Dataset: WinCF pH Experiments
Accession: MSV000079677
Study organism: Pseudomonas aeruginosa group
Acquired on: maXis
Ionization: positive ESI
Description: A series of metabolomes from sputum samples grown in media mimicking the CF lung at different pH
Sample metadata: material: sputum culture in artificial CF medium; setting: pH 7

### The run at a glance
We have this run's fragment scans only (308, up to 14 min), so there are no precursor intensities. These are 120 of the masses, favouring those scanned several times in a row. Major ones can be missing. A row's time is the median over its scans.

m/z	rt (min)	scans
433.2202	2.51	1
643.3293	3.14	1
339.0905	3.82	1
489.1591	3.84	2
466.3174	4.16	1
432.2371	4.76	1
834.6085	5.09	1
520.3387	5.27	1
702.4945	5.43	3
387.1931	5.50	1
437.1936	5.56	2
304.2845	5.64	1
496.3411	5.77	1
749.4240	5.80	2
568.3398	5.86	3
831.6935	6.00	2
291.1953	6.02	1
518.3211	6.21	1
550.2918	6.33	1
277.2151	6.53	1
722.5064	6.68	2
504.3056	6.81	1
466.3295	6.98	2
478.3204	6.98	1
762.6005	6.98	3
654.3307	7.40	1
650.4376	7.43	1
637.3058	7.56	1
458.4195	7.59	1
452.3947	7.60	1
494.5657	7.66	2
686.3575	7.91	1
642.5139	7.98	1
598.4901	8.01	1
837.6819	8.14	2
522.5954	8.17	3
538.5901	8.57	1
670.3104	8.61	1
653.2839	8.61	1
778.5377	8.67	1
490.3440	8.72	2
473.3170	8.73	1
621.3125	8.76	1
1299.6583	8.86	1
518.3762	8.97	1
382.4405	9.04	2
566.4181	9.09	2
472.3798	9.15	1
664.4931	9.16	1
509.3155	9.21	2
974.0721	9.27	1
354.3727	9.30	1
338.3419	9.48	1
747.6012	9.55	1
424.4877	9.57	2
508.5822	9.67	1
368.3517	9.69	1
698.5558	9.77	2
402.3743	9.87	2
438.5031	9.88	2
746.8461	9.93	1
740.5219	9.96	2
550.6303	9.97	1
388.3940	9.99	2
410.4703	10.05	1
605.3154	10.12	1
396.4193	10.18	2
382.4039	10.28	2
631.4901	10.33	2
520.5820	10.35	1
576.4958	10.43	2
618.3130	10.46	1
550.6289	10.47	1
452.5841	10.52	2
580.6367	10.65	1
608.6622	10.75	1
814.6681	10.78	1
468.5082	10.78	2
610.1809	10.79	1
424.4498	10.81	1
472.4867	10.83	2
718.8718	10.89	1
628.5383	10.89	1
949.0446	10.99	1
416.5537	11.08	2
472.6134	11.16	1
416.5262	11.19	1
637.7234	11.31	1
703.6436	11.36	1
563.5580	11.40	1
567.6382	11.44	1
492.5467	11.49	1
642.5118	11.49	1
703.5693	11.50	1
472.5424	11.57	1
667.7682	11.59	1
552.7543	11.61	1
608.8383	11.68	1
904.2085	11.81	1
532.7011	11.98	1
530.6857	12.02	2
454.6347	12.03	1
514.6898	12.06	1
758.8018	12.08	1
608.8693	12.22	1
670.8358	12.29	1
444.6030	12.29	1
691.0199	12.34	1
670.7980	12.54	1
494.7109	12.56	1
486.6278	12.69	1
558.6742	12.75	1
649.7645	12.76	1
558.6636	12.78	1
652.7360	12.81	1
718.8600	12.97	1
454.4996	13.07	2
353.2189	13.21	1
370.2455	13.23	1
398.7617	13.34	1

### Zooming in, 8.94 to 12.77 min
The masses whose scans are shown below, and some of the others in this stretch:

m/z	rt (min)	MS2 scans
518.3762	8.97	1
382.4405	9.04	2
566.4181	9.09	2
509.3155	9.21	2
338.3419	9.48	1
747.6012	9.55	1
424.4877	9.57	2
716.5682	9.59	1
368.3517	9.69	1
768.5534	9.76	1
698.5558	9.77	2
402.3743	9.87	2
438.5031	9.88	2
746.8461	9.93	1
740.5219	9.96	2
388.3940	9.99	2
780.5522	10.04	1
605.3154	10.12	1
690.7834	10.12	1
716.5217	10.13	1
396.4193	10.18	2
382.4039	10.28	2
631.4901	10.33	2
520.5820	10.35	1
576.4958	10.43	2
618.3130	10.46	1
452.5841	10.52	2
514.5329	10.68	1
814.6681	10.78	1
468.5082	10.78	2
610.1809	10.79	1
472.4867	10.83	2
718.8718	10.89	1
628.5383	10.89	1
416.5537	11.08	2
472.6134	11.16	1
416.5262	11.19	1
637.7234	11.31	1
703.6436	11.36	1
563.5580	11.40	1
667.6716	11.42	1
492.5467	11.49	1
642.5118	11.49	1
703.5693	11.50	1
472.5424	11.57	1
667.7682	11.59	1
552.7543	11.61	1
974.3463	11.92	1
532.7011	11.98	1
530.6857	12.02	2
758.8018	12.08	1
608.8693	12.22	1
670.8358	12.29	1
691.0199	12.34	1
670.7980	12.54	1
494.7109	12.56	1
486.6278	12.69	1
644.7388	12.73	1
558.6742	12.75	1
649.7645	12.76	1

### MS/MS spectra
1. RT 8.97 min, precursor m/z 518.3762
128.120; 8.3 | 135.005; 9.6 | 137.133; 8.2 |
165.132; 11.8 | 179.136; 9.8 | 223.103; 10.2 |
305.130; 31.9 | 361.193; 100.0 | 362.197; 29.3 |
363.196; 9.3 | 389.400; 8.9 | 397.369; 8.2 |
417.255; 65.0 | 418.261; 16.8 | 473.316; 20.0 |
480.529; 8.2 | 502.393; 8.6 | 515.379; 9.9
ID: Losses from the precursor: C2H7N to 473.316. Fragments with one fitting formula: 137.133 C10H17+.

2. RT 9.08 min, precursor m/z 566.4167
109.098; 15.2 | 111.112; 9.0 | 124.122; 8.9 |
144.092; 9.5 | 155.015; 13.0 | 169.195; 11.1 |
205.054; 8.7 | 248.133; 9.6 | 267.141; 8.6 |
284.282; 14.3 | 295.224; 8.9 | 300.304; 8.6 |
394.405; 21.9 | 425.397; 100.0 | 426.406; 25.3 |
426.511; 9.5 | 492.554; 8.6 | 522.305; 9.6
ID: [M+H]+ of LPE 24:0, C29H60NO7P (rule-based lipid annotation). Branching and the place of the chain on the backbone are not determined.
Peak formulas, by exact mass: 169.195: C12H25+ | 394.405: C26H52NO+ | 425.397: C27H53O3+

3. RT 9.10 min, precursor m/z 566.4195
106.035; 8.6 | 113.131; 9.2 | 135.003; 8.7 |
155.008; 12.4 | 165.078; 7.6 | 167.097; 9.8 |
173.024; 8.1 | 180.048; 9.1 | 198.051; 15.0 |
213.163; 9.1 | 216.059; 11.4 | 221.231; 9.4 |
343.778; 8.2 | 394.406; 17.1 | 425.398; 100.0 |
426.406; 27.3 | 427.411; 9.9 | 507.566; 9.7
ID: LPE 24:0, C29H60NO7P, [M+H]+; lysophosphatidylethanolamine by its class-specific fragments. Branching and the place of the chain on the backbone are not determined.
Peak formulas, by exact mass: 198.051: C5H13NO5P+ | 213.163: C16H21+ | 394.406: C26H52NO+ | 425.398: C27H53O3+

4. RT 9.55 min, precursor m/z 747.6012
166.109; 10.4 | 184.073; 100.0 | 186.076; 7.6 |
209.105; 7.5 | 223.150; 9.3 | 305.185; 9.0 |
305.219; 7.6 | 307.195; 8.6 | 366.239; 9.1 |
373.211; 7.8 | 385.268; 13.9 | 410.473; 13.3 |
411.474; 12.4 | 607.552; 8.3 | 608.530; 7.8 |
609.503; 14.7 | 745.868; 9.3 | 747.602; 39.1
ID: Tentatively the lipid SM 36:1;O3 (C41H83N2O7P, [M+H]+).
Peak formulas, by exact mass: 166.109: C9H14N2O+• | 184.073: C5H15NO4P+ | 209.105: C7H18N2O3P+ | 305.185: C17H25N2O3+ | 366.239: C17H37NO5P+ | 410.473: C28H60N+ | 607.552: C34H76N2O4P+ | 747.602: precursor

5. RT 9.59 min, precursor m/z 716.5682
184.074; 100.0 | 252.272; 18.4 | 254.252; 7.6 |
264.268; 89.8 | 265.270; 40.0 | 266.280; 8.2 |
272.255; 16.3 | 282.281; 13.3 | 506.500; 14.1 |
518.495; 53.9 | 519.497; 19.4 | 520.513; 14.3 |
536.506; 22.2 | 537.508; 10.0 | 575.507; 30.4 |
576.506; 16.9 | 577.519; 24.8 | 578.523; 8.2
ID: Losses from the precursor: C6H12O6 to 536.506. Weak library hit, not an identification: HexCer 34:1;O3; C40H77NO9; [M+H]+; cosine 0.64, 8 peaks.

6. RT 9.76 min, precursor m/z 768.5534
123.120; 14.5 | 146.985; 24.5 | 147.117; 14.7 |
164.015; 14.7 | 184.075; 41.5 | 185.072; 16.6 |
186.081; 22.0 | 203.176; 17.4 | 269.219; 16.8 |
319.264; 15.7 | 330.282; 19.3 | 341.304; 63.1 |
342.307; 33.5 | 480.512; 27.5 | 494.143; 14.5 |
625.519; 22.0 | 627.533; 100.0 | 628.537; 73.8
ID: The ion is C43H79NO8P+. Likely class: Glycerophospholipids.
Peak formulas, by exact mass: 146.985: C4H4O4P+ | 147.117: C11H15+ | 184.075: C12H10NO+ | 319.264: C21H35O2+ | 341.304: C21H41O3+ | 480.512: C32H66NO+ | 627.533: C41H71O4+

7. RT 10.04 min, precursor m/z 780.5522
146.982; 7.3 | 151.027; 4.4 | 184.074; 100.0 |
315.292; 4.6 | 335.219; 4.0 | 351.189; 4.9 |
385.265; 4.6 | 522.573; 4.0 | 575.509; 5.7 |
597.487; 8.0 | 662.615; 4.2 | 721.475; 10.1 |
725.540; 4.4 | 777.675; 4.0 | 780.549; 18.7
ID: Ion C44H79NO8P+, likely [M+H]+ of C44H78NO8P; structure open. Likely class: Glycerophospholipids.
Peak formulas, by exact mass: 184.074: C5H15NO4P+ | 721.475: C41H70O8P+ (C3H9N lost) | 780.549: precursor

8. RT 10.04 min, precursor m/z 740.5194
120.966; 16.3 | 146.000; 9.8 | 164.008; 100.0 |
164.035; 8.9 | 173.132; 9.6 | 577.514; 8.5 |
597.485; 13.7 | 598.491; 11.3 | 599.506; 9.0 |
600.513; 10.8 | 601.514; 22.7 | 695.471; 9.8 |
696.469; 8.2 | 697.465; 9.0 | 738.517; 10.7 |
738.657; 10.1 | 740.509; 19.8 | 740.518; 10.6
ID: Ion C39H76NNaO8P+, likely [M+Na]+ of C39H76NO8P; structure open. Likely class: Glycerophospholipids.
Peak formulas, by exact mass: 146.000: C4H5NO3P+ | 164.008: C2H8NNaO4P+ | 173.132: C13H17+ | 577.514: C35H70NaO4+ | 598.491: C33H70NNaO4P+ | 600.513: C35H71NO4P+ | 601.514: C37H70NaO4+ | 740.518: precursor

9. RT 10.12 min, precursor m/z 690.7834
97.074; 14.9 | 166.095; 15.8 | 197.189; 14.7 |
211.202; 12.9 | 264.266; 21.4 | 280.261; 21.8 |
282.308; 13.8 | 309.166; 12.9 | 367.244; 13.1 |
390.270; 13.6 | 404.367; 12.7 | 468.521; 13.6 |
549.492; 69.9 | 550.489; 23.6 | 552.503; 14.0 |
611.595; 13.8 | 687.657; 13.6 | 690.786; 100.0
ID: Tentative composition C48H100N+. Some main peaks are unassigned, so the spectrum may be mixed.

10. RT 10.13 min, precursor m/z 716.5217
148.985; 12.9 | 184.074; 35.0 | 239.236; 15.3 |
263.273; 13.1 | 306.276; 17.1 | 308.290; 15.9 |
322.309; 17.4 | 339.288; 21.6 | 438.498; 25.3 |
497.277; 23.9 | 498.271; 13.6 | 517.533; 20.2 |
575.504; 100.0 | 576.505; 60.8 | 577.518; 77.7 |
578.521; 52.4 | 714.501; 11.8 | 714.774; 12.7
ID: The ion is C39H75NO8P+.
Peak formulas, by exact mass: 239.236: C16H31O+ | 263.273: C19H35+ | 322.309: C21H40NO+ | 339.288: C21H39O3+ | 517.533: C36H69O+ | 575.504: C37H67O4+ | 577.518: C37H69O4+

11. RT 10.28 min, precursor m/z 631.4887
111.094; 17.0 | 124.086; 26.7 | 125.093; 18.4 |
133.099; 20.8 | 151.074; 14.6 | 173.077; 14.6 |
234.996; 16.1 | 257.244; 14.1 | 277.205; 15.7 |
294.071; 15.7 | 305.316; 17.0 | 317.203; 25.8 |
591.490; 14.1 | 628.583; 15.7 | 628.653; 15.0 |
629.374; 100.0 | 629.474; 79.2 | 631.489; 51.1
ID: Fragments with one fitting formula: 124.086 C6H10N3+.

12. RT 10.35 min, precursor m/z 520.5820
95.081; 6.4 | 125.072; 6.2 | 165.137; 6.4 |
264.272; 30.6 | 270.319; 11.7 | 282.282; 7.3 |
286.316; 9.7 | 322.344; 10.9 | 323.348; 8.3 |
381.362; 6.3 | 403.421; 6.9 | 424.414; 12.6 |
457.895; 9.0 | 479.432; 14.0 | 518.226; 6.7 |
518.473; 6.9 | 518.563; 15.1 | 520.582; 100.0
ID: Fragments with one fitting formula: 125.072 C6H9N2O+.

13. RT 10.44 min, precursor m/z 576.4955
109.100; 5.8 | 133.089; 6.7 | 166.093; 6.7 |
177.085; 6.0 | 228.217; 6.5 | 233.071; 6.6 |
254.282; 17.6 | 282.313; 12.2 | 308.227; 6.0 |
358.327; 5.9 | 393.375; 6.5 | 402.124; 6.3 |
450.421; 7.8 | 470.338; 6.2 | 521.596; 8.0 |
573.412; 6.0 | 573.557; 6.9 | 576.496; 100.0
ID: The ion is C34H67NNaO4+. Another ion of the same compound would help confirm this.

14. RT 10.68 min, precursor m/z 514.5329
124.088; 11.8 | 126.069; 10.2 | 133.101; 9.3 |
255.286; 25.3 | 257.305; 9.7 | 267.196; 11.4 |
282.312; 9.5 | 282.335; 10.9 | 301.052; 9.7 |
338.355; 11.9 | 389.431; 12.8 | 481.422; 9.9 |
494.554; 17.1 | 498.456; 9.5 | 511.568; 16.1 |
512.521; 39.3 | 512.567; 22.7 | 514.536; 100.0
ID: Fragments with one fitting formula: 133.101 C10H13+.

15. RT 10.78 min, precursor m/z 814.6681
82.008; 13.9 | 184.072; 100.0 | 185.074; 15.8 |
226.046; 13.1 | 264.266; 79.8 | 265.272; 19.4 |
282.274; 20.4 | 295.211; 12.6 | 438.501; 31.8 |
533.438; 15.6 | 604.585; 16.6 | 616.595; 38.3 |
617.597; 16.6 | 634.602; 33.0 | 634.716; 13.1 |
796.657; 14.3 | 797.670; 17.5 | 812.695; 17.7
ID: Tentative composition C47H93NO7P+. Another ion of the same compound would help confirm this.
Peak formulas, by exact mass: 226.046: C6H13NO6P+ | 438.501: C30H64N+ | 796.657: C47H91NO6P+ (H2O lost)

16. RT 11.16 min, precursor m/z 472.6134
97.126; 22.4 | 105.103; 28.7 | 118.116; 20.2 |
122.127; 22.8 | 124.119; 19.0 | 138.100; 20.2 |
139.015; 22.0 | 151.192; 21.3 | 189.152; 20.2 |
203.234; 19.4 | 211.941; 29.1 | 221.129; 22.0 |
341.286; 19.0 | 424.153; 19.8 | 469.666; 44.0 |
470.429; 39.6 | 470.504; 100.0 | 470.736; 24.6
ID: Fragments with one fitting formula: 105.103 C4H13N2O+.

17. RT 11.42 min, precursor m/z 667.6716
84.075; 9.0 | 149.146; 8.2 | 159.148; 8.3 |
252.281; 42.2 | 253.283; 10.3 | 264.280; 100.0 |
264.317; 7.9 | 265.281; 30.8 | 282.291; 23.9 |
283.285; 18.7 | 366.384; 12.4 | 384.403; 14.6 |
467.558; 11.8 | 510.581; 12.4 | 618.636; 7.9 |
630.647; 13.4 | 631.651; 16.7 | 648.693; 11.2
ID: Tentative composition C42H87N2O3+. Another ion of the same compound would help confirm this.
Peak formulas, by exact mass: 631.651: C42H83N2O+ (2 H2O lost)

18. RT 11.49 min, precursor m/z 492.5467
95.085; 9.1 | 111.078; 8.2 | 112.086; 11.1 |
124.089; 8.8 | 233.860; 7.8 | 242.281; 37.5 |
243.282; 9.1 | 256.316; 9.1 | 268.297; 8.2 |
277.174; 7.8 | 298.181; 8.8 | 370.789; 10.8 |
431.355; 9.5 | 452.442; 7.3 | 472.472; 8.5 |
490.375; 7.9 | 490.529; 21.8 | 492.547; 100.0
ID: Fragments with one fitting formula: 112.086 C5H10N3+, 95.085 C7H11+.

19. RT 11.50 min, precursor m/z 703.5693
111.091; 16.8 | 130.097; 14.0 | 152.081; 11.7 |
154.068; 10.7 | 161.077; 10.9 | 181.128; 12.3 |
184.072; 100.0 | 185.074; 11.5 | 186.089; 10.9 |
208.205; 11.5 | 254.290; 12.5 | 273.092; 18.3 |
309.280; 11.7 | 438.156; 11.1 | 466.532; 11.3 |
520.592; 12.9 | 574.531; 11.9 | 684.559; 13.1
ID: Fragments with one fitting formula: 152.081 C7H10N3O+, 111.091 C6H11N2+.

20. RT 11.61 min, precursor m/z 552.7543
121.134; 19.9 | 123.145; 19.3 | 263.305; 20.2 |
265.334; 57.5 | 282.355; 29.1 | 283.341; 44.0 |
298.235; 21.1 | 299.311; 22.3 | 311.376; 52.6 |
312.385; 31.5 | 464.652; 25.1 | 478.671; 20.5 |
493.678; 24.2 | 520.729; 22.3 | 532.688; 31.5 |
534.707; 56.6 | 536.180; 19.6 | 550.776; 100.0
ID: Losses from the precursor: CH4O to 520.729, C3H9N to 493.678.

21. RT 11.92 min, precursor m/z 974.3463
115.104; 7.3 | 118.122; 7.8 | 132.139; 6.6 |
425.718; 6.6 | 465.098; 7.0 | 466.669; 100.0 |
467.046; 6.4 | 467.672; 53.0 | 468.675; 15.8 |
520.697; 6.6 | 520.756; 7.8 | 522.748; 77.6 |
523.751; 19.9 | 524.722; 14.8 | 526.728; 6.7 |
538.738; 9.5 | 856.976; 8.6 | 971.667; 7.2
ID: Fragments with one fitting formula: 132.139 C7H18NO+, 118.122 C6H16NO+.

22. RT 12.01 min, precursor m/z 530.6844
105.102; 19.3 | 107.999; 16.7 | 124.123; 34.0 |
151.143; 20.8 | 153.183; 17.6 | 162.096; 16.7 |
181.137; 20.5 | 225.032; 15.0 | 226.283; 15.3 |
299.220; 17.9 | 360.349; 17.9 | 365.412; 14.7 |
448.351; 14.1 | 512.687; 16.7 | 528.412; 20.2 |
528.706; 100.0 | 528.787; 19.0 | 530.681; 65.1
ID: Fragments with one fitting formula: 105.102 C4H13N2O+.

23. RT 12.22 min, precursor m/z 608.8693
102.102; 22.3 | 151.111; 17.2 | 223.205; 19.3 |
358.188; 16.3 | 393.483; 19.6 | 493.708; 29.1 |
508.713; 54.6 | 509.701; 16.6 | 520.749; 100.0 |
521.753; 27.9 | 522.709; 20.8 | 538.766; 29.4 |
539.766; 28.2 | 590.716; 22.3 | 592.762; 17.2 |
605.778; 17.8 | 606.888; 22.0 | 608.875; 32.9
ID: Fragments with one fitting formula: 102.102 C4H12N3+.

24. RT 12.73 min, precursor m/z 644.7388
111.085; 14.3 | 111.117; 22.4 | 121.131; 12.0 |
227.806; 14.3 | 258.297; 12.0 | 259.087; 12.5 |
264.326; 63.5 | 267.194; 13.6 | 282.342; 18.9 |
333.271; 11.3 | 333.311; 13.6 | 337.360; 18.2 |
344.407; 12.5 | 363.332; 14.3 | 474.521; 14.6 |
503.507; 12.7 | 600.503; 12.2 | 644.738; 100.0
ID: Fragments with one fitting formula: 111.117 C8H15+.

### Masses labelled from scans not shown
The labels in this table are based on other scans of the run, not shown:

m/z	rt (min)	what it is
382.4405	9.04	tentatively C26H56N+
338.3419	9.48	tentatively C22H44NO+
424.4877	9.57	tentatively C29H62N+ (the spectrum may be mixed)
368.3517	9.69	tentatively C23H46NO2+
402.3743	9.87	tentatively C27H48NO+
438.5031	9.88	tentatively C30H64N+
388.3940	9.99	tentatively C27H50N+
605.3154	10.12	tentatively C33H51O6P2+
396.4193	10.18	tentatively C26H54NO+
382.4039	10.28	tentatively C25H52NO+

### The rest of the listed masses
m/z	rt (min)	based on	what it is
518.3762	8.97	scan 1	no label
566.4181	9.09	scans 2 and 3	LPE 24:0, C29H60NO7P [M+H]+
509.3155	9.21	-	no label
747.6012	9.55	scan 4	tentatively SM 36:1;O3, C41H83N2O7P [M+H]+
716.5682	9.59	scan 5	no label
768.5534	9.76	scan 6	C43H79NO8P+
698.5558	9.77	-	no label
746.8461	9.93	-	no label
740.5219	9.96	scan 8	probably C39H76NO8P [M+Na]+
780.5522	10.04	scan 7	probably C44H78NO8P [M+H]+
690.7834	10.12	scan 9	tentatively C48H100N+ (the spectrum may be mixed)
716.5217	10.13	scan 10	C39H75NO8P+
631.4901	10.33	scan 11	no label
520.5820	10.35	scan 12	no label
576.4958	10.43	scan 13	probably C34H67NNaO4+
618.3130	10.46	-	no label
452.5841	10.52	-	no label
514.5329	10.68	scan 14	no label
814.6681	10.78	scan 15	tentatively C47H93NO7P+
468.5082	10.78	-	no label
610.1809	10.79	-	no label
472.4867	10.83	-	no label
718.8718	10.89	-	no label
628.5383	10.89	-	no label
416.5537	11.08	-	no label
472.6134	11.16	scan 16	no label
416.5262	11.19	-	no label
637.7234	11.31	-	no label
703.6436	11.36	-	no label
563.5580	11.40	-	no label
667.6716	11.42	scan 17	tentatively C42H87N2O3+
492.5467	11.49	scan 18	no label
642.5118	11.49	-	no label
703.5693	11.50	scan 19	no label
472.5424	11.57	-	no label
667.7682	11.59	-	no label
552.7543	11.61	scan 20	no label
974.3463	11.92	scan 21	no label
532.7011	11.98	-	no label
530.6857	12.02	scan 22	no label
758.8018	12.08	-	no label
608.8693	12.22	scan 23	no label
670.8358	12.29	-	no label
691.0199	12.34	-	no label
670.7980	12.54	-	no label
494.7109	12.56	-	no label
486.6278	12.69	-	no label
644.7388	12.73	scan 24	no label
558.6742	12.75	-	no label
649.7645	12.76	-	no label